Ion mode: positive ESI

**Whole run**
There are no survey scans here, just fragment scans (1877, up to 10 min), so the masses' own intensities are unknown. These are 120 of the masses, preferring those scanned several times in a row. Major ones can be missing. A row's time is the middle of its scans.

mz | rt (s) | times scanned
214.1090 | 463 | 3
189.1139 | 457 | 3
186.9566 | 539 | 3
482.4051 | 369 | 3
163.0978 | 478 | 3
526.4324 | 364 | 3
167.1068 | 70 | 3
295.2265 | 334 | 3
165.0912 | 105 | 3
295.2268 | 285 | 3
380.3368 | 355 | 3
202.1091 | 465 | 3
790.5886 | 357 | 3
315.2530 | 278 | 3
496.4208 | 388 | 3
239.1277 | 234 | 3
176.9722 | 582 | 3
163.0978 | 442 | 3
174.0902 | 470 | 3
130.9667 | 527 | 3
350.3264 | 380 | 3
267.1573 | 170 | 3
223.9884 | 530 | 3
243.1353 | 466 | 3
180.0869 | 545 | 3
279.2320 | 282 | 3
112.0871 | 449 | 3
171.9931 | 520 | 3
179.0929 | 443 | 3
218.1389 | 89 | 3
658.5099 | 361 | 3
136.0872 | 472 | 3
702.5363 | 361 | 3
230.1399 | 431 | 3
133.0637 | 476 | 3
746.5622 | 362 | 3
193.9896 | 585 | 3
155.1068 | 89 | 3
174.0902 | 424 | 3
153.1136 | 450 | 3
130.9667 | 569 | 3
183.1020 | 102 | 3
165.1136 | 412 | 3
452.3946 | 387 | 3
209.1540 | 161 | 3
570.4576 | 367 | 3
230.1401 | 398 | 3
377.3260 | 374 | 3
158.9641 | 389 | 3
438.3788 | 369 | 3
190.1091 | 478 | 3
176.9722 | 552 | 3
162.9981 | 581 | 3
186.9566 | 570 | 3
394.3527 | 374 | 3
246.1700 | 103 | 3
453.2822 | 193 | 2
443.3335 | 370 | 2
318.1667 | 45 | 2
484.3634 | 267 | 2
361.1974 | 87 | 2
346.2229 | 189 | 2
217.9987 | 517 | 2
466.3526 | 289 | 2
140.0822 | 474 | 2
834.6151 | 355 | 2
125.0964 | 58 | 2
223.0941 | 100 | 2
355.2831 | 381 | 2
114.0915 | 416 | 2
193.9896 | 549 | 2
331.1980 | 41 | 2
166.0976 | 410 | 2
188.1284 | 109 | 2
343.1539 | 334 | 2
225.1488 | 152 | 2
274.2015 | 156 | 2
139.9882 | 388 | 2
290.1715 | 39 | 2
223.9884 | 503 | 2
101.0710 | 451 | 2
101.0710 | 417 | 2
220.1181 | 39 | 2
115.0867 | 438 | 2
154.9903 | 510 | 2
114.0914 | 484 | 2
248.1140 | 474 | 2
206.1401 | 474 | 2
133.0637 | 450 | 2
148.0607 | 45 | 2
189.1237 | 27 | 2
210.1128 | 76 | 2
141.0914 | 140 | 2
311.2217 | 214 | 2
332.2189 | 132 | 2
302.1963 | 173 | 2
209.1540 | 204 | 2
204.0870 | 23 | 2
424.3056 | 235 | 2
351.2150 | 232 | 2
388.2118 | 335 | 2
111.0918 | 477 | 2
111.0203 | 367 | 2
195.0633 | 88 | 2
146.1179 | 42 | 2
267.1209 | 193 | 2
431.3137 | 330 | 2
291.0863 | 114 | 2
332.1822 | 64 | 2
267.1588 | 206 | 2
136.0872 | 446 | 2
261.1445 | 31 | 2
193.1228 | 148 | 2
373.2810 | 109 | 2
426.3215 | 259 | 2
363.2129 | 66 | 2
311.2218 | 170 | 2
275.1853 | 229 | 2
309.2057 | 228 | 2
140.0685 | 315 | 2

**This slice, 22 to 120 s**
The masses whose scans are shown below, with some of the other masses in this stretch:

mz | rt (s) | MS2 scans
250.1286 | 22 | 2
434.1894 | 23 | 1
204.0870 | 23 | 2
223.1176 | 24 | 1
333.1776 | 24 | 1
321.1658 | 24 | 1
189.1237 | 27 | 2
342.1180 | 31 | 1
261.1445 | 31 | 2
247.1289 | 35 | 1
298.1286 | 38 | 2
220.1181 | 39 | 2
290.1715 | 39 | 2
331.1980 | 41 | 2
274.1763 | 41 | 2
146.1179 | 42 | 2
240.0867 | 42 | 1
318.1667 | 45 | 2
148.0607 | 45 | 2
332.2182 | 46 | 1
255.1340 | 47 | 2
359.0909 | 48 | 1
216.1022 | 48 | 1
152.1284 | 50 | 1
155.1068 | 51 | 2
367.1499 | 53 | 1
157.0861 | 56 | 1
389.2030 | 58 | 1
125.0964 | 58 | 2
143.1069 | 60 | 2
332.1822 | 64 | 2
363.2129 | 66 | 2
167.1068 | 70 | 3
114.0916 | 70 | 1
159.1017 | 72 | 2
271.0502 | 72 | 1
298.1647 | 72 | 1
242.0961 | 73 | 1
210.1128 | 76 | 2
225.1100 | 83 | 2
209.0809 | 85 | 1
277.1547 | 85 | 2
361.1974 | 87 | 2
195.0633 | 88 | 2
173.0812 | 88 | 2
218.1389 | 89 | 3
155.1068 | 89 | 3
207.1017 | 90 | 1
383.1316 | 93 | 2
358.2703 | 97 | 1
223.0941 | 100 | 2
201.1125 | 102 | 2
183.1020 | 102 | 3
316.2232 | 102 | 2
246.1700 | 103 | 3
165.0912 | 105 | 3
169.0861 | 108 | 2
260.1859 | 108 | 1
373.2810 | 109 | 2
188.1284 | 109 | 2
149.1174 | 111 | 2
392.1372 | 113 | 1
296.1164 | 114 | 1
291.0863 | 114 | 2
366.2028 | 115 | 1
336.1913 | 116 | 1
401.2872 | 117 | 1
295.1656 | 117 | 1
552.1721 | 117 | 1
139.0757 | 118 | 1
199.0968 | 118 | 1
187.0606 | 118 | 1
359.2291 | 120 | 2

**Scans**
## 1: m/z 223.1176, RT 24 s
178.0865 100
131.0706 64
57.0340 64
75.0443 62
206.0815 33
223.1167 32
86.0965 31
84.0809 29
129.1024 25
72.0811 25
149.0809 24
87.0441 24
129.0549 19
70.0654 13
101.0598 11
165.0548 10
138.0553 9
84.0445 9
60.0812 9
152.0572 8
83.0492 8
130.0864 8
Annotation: By mass alone: 149.0809 C6H13O4+, 138.0553 C7H8NO2+, 131.0706 C6H11O3+, 130.0864 C6H12NO2+, 129.1024 C6H13N2O+, 101.0598 C5H9O2+, 87.0441 C4H7O2+, 86.0965 C5H12N+, 84.0809 C5H10N+, 84.0445 C4H6NO+, 75.0443 C3H7O2+, 72.0811 C4H10N+, 70.0654 C4H8N+, 60.0812 C3H10N+, 57.0340 C3H5O+. No formula scored well. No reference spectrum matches.

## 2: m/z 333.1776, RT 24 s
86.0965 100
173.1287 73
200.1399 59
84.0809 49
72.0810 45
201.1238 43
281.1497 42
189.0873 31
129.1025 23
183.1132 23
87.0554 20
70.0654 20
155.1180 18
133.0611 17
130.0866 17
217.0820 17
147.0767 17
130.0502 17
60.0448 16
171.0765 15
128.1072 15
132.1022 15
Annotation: Likely formula C13H24N4O6 ([M+H]+, ion C13H25N4O6+). Confidence 0.96.
Peak assignments:
60.0448: C2H6NO+
70.0654: C4H8N+
72.0810: C4H10N+
84.0809: C5H10N+
86.0965: C5H12N+
87.0554: C3H7N2O+
128.1072: C7H14NO+
129.1025: C6H13N2O+
130.0502: C5H8NO3+
130.0866: C6H12NO2+
132.1022: C6H14NO2+
133.0611: C4H9N2O3+
147.0767: C5H11N2O3+
155.1180: C8H15N2O+
171.0765: C7H11N2O3+
173.1287: C8H17N2O2+
183.1132: C9H15N2O2+
189.0873: C7H13N2O4+
200.1399: C9H18N3O2+
201.1238: C9H17N2O3+
217.0820: C8H13N2O5+

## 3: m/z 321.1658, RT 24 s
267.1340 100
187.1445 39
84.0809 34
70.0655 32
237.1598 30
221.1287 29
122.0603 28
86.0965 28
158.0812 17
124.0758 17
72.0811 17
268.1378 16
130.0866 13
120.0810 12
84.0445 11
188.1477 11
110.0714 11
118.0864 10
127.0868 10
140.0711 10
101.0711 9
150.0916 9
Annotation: Likely formula C13H24N2O7 ([M+H]+, ion C13H25N2O7+). Confidence 0.92.
Peak assignments:
70.0655: C4H8N+
72.0811: C4H10N+
84.0445: C4H6NO+
84.0809: C5H10N+
86.0965: C5H12N+
101.0711: C4H9N2O+
118.0864: C5H12NO2+
120.0810: C8H10N+
122.0603: C7H8NO+
124.0758: C7H10NO+
127.0868: C6H11N2O+
130.0866: C6H12NO2+
140.0711: C7H10NO2+
150.0916: C9H12NO+
158.0812: C7H12NO3+
187.1445: C9H19N2O2+
221.1287: C12H17N2O2+
267.1340: C13H19N2O4+ (loss of 3 H2O)

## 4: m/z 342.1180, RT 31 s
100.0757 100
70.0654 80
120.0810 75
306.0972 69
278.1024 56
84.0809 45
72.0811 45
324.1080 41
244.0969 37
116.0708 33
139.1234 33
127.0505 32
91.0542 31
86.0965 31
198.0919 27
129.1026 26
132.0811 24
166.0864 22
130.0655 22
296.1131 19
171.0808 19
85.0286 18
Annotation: Likely formula C15H19NO8 ([M+H]+, ion C15H20NO8+). Confidence 0.93.
Peak assignments:
70.0654: C4H8N+
72.0811: C4H10N+
84.0809: C5H10N+
85.0286: C4H5O2+
86.0965: C5H12N+
91.0542: C7H7+
100.0757: C5H10NO+
116.0708: C5H10NO2+
120.0810: C8H10N+
130.0655: C9H8N+
132.0811: C9H10N+
166.0864: C9H12NO2+
171.0808: C12H11O+
198.0919: C13H12NO+
244.0969: C14H14NO3+
278.1024: C14H16NO5+ (loss of CH2O2 + H2O)
296.1131: C14H18NO6+ (loss of CH2O2)
306.0972: C15H16NO6+ (loss of 2 H2O)
324.1080: C15H18NO7+ (loss of H2O)
Structure candidates for C15H19NO8 [M+H]+, most likely first:
O=C(O)C(Cc1ccccc1)NC(=O)C1OC(O)C(O)C(O)C1O (in silico): 15%
O=CC(O)C(O)C(O)C(O)C(=O)NC(Cc1ccccc1)C(=O)O (in silico): 3%
other: 82%

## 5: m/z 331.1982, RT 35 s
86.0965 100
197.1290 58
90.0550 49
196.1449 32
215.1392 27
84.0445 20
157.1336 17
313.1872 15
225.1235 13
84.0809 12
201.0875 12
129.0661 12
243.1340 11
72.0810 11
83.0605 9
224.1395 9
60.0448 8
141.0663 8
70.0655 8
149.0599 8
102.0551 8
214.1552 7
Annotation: Likely formula C14H26N4O5 ([M+H]+, ion C14H27N4O5+). Confidence 0.99.
Peak assignments:
60.0448: C2H6NO+
70.0655: C4H8N+
72.0810: C4H10N+
83.0605: C4H7N2+
84.0445: C4H6NO+
84.0809: C5H10N+
86.0965: C5H12N+
90.0550: C3H8NO2+
102.0551: C4H8NO2+
129.0661: C5H9N2O2+
141.0663: C6H9N2O2+
149.0599: C9H9O2+
157.1336: C8H17N2O+
196.1449: C10H18N3O+
197.1290: C10H17N2O2+
201.0875: C8H13N2O4+
214.1552: C10H20N3O2+
215.1392: C10H19N2O3+
224.1395: C11H18N3O2+
225.1235: C11H17N2O3+
243.1340: C11H19N2O4+ (loss of C3H8N2O)
313.1872: C14H25N4O4+ (loss of H2O)
Structure candidates for C14H26N4O5 [M+H]+, most likely first:
Gln-Leu-Ala, CC(C)CC(NC(=O)C(N)CCC(N)=O)C(=O)NC(C)C(=O)O: 23%
Gln-Ile-Ala, CCC(C)C(NC(=O)C(N)CCC(N)=O)C(=O)NC(C)C(=O)O: 3%
other: 74%

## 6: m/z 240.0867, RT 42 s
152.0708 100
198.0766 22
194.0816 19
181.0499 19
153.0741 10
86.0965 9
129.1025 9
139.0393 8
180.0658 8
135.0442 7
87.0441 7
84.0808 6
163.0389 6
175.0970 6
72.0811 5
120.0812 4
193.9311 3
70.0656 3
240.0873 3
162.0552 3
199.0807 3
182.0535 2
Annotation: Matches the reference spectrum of N-Acetyl-3-hydroxy-L-tyrosine. Formula C11H13NO5, ion [M+H]+, structure C(=O)(O)C(Cc1ccc(O)c(O)c1)NC(C)=O.
Peak assignments:
70.0656: C4H8N+
72.0811: C4H10N+
84.0808: C5H10N+
87.0441: C4H7O2+
135.0442: C8H7O2+
139.0393: C7H7O3+
152.0708: C8H10NO2+ (loss of C3H4O3)
162.0552: C9H8NO2+ (loss of C2H6O3)
163.0389: C9H7O3+ (loss of C2H7NO2)
180.0658: C9H10NO3+ (loss of C2H4O2)
181.0499: C9H9O4+ (loss of C2H5NO)
194.0816: C10H12NO3+ (loss of CH2O2)
198.0766: C9H12NO4+ (loss of C2H2O)
240.0873: C11H14NO5+ precursor

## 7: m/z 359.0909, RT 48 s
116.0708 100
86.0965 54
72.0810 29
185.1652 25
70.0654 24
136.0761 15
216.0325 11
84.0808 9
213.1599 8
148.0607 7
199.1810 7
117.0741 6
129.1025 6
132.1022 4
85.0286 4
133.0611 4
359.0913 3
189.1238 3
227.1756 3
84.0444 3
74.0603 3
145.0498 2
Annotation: Likely formula C14H18N2O7S ([M+H]+, ion C14H19N2O7S+). Confidence 0.95. Class: Carboxylic acids and derivatives.
Peak assignments:
70.0654: C4H8N+
72.0810: C4H10N+
84.0808: C5H10N+
86.0965: C5H12N+
116.0708: C5H10NO2+
129.1025: C6H13N2O+
132.1022: C6H14NO2+
136.0761: C8H10NO+
148.0607: C5H10NO4+
216.0325: C8H10NO4S+
359.0913: C14H19N2O7S+ precursor
Structure candidates for C14H18N2O7S [M+H]+, most likely first:
NC(Cc1ccc(OS(=O)(=O)O)cc1)C(=O)N1CCCC1C(=O)O (in silico): 21%
other: 79%

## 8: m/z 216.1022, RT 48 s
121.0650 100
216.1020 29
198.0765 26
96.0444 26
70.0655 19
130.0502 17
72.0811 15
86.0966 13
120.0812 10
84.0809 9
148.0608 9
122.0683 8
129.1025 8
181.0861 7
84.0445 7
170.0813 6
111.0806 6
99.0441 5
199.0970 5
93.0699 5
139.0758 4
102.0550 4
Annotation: Ion formula C13H14NO2+; adduct and structure open. Confidence 0.98.
Peak assignments:
70.0655: C4H8N+
84.0445: C4H6NO+
84.0809: C5H10N+
93.0699: C7H9+
96.0444: C5H6NO+
99.0441: C5H7O2+
102.0550: C4H8NO2+
111.0806: C7H11O+
120.0812: C8H10N+ (loss of C5H4O2)
121.0650: C8H9O+ (loss of C5H5NO)
139.0758: C8H11O2+ (loss of C5H3N)
216.1020: C13H14NO2+ precursor

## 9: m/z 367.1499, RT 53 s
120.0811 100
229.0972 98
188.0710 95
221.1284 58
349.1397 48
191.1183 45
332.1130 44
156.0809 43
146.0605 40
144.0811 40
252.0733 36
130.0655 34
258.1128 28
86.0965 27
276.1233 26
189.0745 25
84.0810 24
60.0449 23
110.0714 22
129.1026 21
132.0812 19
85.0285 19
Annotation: Likely formula C17H22N2O7 ([M+H]+, ion C17H23N2O7+). Confidence 0.97.
Peak assignments:
60.0449: C2H6NO+
84.0810: C5H10N+
85.0285: C4H5O2+
86.0965: C5H12N+
120.0811: C8H10N+
129.1026: C6H13N2O+
130.0655: C9H8N+
132.0812: C9H10N+
144.0811: C10H10N+
146.0605: C9H8NO+
156.0809: C11H10N+
188.0710: C11H10NO2+
191.1183: C11H15N2O+
221.1284: C12H17N2O2+
229.0972: C13H13N2O2+
258.1128: C15H16NO3+
276.1233: C15H18NO4+ (loss of C2H5NO3)
332.1130: C17H18NO6+ (loss of H2O + NH3)
349.1397: C17H21N2O6+ (loss of H2O)
Structure candidates for C17H22N2O7 [M+H]+, most likely first:
1-beta-D-Glucopyranosyl-L-tryptophan, NC(Cc1cn(C2OC(CO)C(O)C(O)C2O)c2ccccc12)C(=O)O: 9%
Tryptophan 2-C-mannoside, NC(Cc1c(C2OC(CO)C(O)C(O)C2O)[nH]c2ccccc12)C(=O)O: 6%
other: 85%

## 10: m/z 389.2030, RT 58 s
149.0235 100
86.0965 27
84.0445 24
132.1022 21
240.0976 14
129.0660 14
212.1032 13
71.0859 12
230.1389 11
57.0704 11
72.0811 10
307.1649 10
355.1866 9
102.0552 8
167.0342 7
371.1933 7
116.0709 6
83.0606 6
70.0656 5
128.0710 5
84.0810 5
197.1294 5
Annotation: Likely formula C16H28N4O7 ([M+H]+, ion C16H29N4O7+). Confidence 0.97.
Peak assignments:
57.0704: C4H9+
70.0656: C4H8N+
71.0859: C5H11+
72.0811: C4H10N+
83.0606: C4H7N2+
84.0445: C4H6NO+
84.0810: C5H10N+
86.0965: C5H12N+
102.0552: C4H8NO2+
116.0709: C5H10NO2+
128.0710: C6H10NO2+
129.0660: C5H9N2O2+
132.1022: C6H14NO2+
149.0235: C8H5O3+
167.0342: C8H7O4+
197.1294: C10H17N2O2+
212.1032: C9H14N3O3+
230.1389: C11H20NO4+
240.0976: C10H14N3O4+
371.1933: C16H27N4O6+ (loss of H2O)
Structure candidates for C16H28N4O7 [M+H]+, most likely first:
Glu-Gln-Leu, CC(C)CC(NC(=O)C(CCC(N)=O)NC(=O)C(N)CCC(=O)O)C(=O)O: 18%
Gln-Glu-Leu, CC(C)CC(NC(=O)C(CCC(=O)O)NC(=O)C(N)CCC(N)=O)C(=O)O: 6%
Glu-Gln-Ile, CCC(C)C(NC(=O)C(CCC(N)=O)NC(=O)C(N)CCC(=O)O)C(=O)O: 4%
other: 72%

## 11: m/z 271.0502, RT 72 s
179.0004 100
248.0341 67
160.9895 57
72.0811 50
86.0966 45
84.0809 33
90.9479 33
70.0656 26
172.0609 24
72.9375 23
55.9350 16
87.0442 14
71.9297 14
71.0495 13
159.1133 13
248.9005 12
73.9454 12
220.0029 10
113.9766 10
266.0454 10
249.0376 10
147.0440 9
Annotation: Reads as iron adduct ion (FeC10H17NO4+). Confidence 0.55.

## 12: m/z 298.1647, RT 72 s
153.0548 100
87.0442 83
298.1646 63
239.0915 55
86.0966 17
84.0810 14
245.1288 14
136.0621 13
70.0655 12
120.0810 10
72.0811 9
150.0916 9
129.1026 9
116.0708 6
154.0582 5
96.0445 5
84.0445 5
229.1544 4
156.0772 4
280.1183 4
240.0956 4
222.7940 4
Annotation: Likely formula C15H24NO5 ([M]+, ion C15H24NO5+). Confidence 0.77.
Peak assignments:
70.0655: C4H8N+
72.0811: C4H10N+
84.0445: C4H6NO+
84.0810: C5H10N+
86.0966: C5H12N+
87.0442: C4H7O2+
96.0445: C5H6NO+
116.0708: C5H10NO2+
120.0810: C8H10N+
150.0916: C9H12NO+
153.0548: C8H9O3+
239.0915: C12H15O5+ (loss of C3H9N)
298.1646: C15H24NO5+ precursor

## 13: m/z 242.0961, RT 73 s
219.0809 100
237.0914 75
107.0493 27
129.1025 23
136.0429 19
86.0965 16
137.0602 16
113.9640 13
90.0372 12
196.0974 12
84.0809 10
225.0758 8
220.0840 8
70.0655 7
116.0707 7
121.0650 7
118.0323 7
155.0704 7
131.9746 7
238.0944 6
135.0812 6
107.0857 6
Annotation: By mass alone: 137.0602 C8H9O2+, 135.0812 C9H11O+, 129.1025 C6H13N2O+, 121.0650 C8H9O+, 116.0707 C5H10NO2+, 107.0857 C8H11+, 107.0493 C7H7O+, 86.0965 C5H12N+, 84.0809 C5H10N+, 70.0655 C4H8N+. No formula scored well. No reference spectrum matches.

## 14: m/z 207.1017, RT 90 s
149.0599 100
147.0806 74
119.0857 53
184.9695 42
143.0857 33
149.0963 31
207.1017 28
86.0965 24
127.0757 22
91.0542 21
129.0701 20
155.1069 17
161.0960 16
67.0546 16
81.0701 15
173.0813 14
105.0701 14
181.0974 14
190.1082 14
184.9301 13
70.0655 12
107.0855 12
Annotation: Formula only (level 4): ion C12H15O3+; adduct uncertain.
Peak assignments:
67.0546: C5H7+
81.0701: C6H9+
91.0542: C7H7+
105.0701: C8H9+
107.0855: C8H11+
119.0857: C9H11+ (loss of C3H4O3)
127.0757: C7H11O2+ (loss of C5H4O)
129.0701: C10H9+ (loss of C2H6O3)
143.0857: C11H11+ (loss of CH2O2 + H2O)
147.0806: C10H11O+ (loss of C2H4O2)
149.0599: C9H9O2+ (loss of C3H6O)
149.0963: C10H13O+ (loss of C2H2O2)
161.0960: C11H13O+ (loss of CH2O2)
207.1017: C12H15O3+ precursor

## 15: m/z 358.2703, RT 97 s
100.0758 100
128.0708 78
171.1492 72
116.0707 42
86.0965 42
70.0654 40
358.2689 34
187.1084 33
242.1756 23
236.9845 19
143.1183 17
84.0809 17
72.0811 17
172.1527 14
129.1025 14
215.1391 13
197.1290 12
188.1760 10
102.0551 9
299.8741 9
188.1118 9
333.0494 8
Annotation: Formula candidates: C18H36N3O4+ 0.58. If right, neutral C18H35N3O4, [M+H]+. Under C18H36N3O4+: peaks explained: 242.1756 C13H24NO3+, 215.1391 C10H19N2O3+, 197.1290 C10H17N2O2+, 188.1760 C9H22N3O+, 187.1084 C8H15N2O3+, 171.1492 C9H19N2O+, 143.1183 C7H15N2O+, 129.1025 C6H13N2O+, 128.0708 C6H10NO2+, 116.0707 C5H10NO2+, 102.0551 C4H8NO2+, 100.0758 C5H10NO+, 86.0965 C5H12N+, 84.0809 C5H10N+, 72.0811 C4H10N+, 70.0654 C4H8N+. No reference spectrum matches.

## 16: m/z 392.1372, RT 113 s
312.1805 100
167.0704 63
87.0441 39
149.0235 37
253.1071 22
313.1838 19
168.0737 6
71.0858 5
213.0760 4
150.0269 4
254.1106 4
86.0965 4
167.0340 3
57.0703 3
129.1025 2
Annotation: Precursor loses SO3 to 312.1805. By mass alone: 87.0441 C4H7O2+, 71.0858 C5H11+. Formula candidates: C16H26NO8S+ 0.44. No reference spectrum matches.

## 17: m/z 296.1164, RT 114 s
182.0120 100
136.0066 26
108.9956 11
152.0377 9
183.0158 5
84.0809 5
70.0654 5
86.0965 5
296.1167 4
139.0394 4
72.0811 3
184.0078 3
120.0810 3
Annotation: Likely formula C11H21NO6S ([M+H]+, ion C11H22NO6S+). Confidence 0.86. Class: Carboxylic acids and derivatives.
Peak assignments:
70.0654: C4H8N+
84.0809: C5H10N+
86.0965: C5H12N+
108.9956: C2H5O3S+
136.0066: C3H6NO3S+
152.0377: C4H10NO3S+
182.0120: C4H8NO5S+
296.1167: C11H22NO6S+ precursor
Structure candidates for C11H21NO6S [M+H]+, most likely first:
CCCCCC(=O)CC(NCCS(=O)(=O)O)C(=O)O (in silico): 19%
other: 81%

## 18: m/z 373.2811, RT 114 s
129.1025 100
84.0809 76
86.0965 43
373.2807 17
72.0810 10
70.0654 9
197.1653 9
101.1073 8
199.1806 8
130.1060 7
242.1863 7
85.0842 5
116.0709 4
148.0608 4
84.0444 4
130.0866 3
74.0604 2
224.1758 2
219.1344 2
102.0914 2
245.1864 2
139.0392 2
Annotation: [M+H]+ of C18H36N4O4; a weak lead is Lys-Ile-Leu, CCC(C)C(NC(=O)C(N)CCCCN)C(=O)NC(CC(C)C)C(=O)O or something close to it. Confidence 0.52.
Peak assignments:
70.0654: C4H8N+
72.0810: C4H10N+
84.0809: C5H10N+
86.0965: C5H12N+
101.1073: C5H13N2+
116.0709: C5H10NO2+
129.1025: C6H13N2O+
197.1653: C11H21N2O+
199.1806: C11H23N2O+
242.1863: C12H24N3O2+
373.2807: C18H37N4O4+ precursor

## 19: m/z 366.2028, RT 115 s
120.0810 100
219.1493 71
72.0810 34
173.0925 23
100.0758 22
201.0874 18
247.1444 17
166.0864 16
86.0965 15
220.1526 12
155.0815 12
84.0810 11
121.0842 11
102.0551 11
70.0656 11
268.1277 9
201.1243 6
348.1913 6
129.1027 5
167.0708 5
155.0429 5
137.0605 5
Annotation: [M+H]+ of C18H27N3O5; a weak lead is Val-Phe-Thr, CC(C)C(N)C(=O)NC(Cc1ccccc1)C(=O)NC(C(=O)O)C(C)O or something close to it. Confidence 0.64. Class: Polypeptides.
Peak assignments:
70.0656: C4H8N+
72.0810: C4H10N+
84.0810: C5H10N+
86.0965: C5H12N+
100.0758: C5H10NO+
102.0551: C4H8NO2+
120.0810: C8H10N+
129.1027: C6H13N2O+
137.0605: C8H9O2+
155.0815: C7H11N2O2+
166.0864: C9H12NO2+
167.0708: C9H11O3+
173.0925: C7H13N2O3+
201.0874: C8H13N2O4+
201.1243: C9H17N2O3+
219.1493: C13H19N2O+
247.1444: C14H19N2O2+
348.1913: C18H26N3O4+ (loss of H2O)

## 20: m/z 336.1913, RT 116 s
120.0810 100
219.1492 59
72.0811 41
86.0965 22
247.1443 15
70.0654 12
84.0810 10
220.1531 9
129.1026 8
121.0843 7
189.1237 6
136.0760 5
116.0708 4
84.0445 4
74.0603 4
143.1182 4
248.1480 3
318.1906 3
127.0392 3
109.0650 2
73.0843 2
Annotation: Likely formula C17H25N3O4 ([M+H]+, ion C17H26N3O4+). Confidence 0.98.
Peak assignments:
70.0654: C4H8N+
72.0811: C4H10N+
84.0445: C4H6NO+
84.0810: C5H10N+
86.0965: C5H12N+
116.0708: C5H10NO2+
120.0810: C8H10N+
129.1026: C6H13N2O+
136.0760: C8H10NO+
189.1237: C8H17N2O3+
219.1492: C13H19N2O+
247.1443: C14H19N2O2+ (loss of C3H7NO2)
Structure candidates for C17H25N3O4 [M+H]+, most likely first:
Phe-Val-Ala, CC(NC(=O)C(NC(=O)C(N)Cc1ccccc1)C(C)C)C(=O)O: 45%
Phe-Ala-Val, CC(NC(=O)C(N)Cc1ccccc1)C(=O)NC(C(=O)O)C(C)C: 8%
other: 47%

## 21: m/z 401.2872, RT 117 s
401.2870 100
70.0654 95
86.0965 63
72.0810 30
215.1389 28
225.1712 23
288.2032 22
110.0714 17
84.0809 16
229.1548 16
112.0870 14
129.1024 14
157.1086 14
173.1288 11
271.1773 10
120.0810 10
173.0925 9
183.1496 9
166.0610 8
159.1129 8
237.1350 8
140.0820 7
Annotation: isoleucylleucylarginine, CCC(C)C(N)C(=O)NC(CC(C)C)C(=O)NC(CCCN=C(N)N)C(=O)O or a close isomer (C18H36N6O4, [M+H]+). Confidence 0.90. Class: Polypeptides.
Peak assignments:
70.0654: C4H8N+
72.0810: C4H10N+
84.0809: C5H10N+
86.0965: C5H12N+
110.0714: C5H8N3+
112.0870: C5H10N3+
120.0810: C8H10N+
129.1024: C6H13N2O+
140.0820: C6H10N3O+
157.1086: C6H13N4O+
159.1129: C7H15N2O2+
166.0610: C7H8N3O2+
173.0925: C7H13N2O3+
173.1288: C8H17N2O2+
183.1496: C10H19N2O+
215.1389: C10H19N2O3+
225.1712: C11H21N4O+
229.1548: C11H21N2O3+
271.1773: C12H23N4O3+
288.2032: C12H26N5O3+
401.2870: C18H37N6O4+ precursor

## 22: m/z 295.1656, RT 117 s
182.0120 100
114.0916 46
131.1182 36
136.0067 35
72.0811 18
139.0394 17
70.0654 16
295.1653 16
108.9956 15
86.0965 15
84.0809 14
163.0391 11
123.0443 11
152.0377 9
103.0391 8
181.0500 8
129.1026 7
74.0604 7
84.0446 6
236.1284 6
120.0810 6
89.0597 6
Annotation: Ion formula C15H23N2O4+; adduct and structure open. This scan alone may not settle the call. Confidence 0.95.
Peak assignments:
70.0654: C4H8N+
72.0811: C4H10N+
74.0604: C3H8NO+
84.0446: C4H6NO+
84.0809: C5H10N+
86.0965: C5H12N+
103.0391: C4H7O3+
114.0916: C6H12NO+
120.0810: C8H10N+
123.0443: C7H7O2+
129.1026: C6H13N2O+
131.1182: C6H15N2O+
139.0394: C7H7O3+
163.0391: C9H7O3+
181.0500: C9H9O4+
236.1284: C13H18NO3+ (loss of C2H5NO)
295.1653: C15H23N2O4+ precursor

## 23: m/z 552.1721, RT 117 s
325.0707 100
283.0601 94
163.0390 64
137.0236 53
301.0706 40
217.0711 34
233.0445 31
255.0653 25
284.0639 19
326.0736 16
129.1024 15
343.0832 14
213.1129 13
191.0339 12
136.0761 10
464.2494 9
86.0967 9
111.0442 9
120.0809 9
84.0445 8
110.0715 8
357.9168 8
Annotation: Likely formula C25H26O13 ([M+NH4]+, ion C25H30NO13+). Confidence 0.82.
Peak assignments:
111.0442: C6H7O2+
137.0236: C7H5O3+
163.0390: C9H7O3+
191.0339: C10H7O4+
213.1129: C11H17O4+
217.0711: C9H13O6+
233.0445: C12H9O5+
255.0653: C15H11O4+
283.0601: C16H11O5+
301.0706: C16H13O6+
325.0707: C18H13O6+

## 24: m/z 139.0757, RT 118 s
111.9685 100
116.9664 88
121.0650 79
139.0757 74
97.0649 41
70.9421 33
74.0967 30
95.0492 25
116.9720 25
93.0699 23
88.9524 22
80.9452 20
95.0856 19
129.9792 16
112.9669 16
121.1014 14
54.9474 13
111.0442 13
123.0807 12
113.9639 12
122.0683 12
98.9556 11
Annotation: Ion formula C8H11O2+; adduct and structure open. This scan alone may not settle the call. Much of the strong signal is not assigned to this ion.

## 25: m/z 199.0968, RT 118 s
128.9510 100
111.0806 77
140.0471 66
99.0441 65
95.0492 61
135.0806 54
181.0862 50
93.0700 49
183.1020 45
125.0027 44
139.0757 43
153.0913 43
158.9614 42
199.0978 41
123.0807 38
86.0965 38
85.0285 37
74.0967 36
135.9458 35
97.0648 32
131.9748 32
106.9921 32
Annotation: Precursor loses H2O to 181.0862, CH2O2 to 153.0913, C2H4O2 to 139.0757, CH2O2 + H2O to 135.0806. By mass alone: 153.0913 C9H13O2+, 139.0757 C8H11O2+, 135.0806 C9H11O+, 123.0807 C8H11O+, 111.0806 C7H11O+, 99.0441 C5H7O2+, 97.0648 C6H9O+, 95.0492 C6H7O+, 93.0700 C7H9+, 85.0285 C4H5O2+. No formula scored well. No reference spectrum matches.

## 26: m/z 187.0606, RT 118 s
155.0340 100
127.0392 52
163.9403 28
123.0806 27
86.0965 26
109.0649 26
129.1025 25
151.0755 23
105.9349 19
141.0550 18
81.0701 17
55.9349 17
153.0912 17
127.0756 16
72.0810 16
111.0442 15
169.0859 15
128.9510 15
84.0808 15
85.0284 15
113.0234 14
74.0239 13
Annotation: Precursor loses CH4O to 155.0340, CH2O2 to 141.0550, C2H4O2 to 127.0392. By mass alone: 155.0340 C7H7O4+, 141.0550 C7H9O3+, 127.0756 C7H11O2+, 127.0392 C6H7O3+, 113.0234 C5H5O3+, 111.0442 C6H7O2+, 109.0649 C7H9O+, 85.0284 C4H5O2+, 81.0701 C6H9+. No formula scored well. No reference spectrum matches.

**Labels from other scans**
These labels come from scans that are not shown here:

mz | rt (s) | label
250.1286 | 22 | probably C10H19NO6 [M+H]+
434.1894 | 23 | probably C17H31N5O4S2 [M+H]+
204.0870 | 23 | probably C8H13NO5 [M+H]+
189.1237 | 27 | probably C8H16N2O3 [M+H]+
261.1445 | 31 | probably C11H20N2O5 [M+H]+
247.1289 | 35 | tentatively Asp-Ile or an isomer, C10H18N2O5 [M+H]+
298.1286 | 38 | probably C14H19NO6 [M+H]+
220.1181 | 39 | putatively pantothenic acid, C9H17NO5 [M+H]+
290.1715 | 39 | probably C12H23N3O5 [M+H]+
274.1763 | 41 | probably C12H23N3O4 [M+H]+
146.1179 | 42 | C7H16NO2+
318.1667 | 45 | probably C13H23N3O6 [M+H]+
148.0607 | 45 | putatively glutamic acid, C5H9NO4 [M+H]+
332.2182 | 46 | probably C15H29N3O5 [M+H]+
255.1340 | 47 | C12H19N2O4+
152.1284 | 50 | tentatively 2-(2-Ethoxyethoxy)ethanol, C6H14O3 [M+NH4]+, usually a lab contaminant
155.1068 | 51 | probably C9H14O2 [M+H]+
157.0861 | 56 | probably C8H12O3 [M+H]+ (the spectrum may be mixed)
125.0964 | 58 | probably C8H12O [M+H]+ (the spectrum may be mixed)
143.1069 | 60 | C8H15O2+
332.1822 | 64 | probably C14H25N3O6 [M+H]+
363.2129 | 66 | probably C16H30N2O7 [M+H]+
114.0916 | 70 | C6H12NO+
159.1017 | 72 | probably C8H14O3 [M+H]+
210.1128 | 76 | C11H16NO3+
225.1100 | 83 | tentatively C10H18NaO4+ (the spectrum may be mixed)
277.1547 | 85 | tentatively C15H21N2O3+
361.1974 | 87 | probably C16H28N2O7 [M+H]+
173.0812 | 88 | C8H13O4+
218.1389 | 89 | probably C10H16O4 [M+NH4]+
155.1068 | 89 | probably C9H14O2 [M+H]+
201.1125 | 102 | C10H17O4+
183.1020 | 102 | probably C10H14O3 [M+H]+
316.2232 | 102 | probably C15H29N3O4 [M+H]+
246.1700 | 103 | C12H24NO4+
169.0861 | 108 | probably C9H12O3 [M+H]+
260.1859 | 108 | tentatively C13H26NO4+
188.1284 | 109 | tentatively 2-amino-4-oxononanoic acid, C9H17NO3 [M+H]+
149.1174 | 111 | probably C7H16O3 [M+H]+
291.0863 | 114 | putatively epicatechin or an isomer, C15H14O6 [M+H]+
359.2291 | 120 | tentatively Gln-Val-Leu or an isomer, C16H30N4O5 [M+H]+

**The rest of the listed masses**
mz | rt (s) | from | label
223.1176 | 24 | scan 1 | unknown
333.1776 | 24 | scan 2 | probably C13H24N4O6 [M+H]+
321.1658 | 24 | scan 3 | probably C13H24N2O7 [M+H]+
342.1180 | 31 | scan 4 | probably C15H19NO8 [M+H]+
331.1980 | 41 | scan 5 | probably C14H26N4O5 [M+H]+
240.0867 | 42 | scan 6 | putatively N-Acetyl-3-hydroxy-L-tyrosine, C11H13NO5 [M+H]+
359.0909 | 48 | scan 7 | probably C14H18N2O7S [M+H]+
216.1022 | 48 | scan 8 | C13H14NO2+
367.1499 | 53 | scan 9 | probably C17H22N2O7 [M+H]+
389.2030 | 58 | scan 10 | probably C16H28N4O7 [M+H]+
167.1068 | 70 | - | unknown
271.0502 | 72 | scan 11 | probably an iron adduct ion
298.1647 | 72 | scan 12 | probably C15H24NO5 [M]+
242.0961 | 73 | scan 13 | unknown
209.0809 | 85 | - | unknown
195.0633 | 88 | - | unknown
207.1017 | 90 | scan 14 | C12H15O3+
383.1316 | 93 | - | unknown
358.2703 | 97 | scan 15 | unknown
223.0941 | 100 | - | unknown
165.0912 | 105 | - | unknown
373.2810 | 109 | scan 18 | tentatively Lys-Ile-Leu or an isomer, C18H36N4O4 [M+H]+
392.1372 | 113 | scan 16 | unknown
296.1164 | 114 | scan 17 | probably C11H21NO6S [M+H]+
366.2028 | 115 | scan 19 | tentatively Val-Phe-Thr or an isomer, C18H27N3O5 [M+H]+
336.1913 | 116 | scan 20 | probably C17H25N3O4 [M+H]+
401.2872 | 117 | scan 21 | isoleucylleucylarginine or an isomer, C18H36N6O4 [M+H]+
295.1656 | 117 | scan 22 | probably C15H23N2O4+
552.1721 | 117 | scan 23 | probably C25H26O13 [M+NH4]+
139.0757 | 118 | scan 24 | probably C8H11O2+ (the spectrum may be mixed)
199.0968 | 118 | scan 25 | unknown
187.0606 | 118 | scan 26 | unknown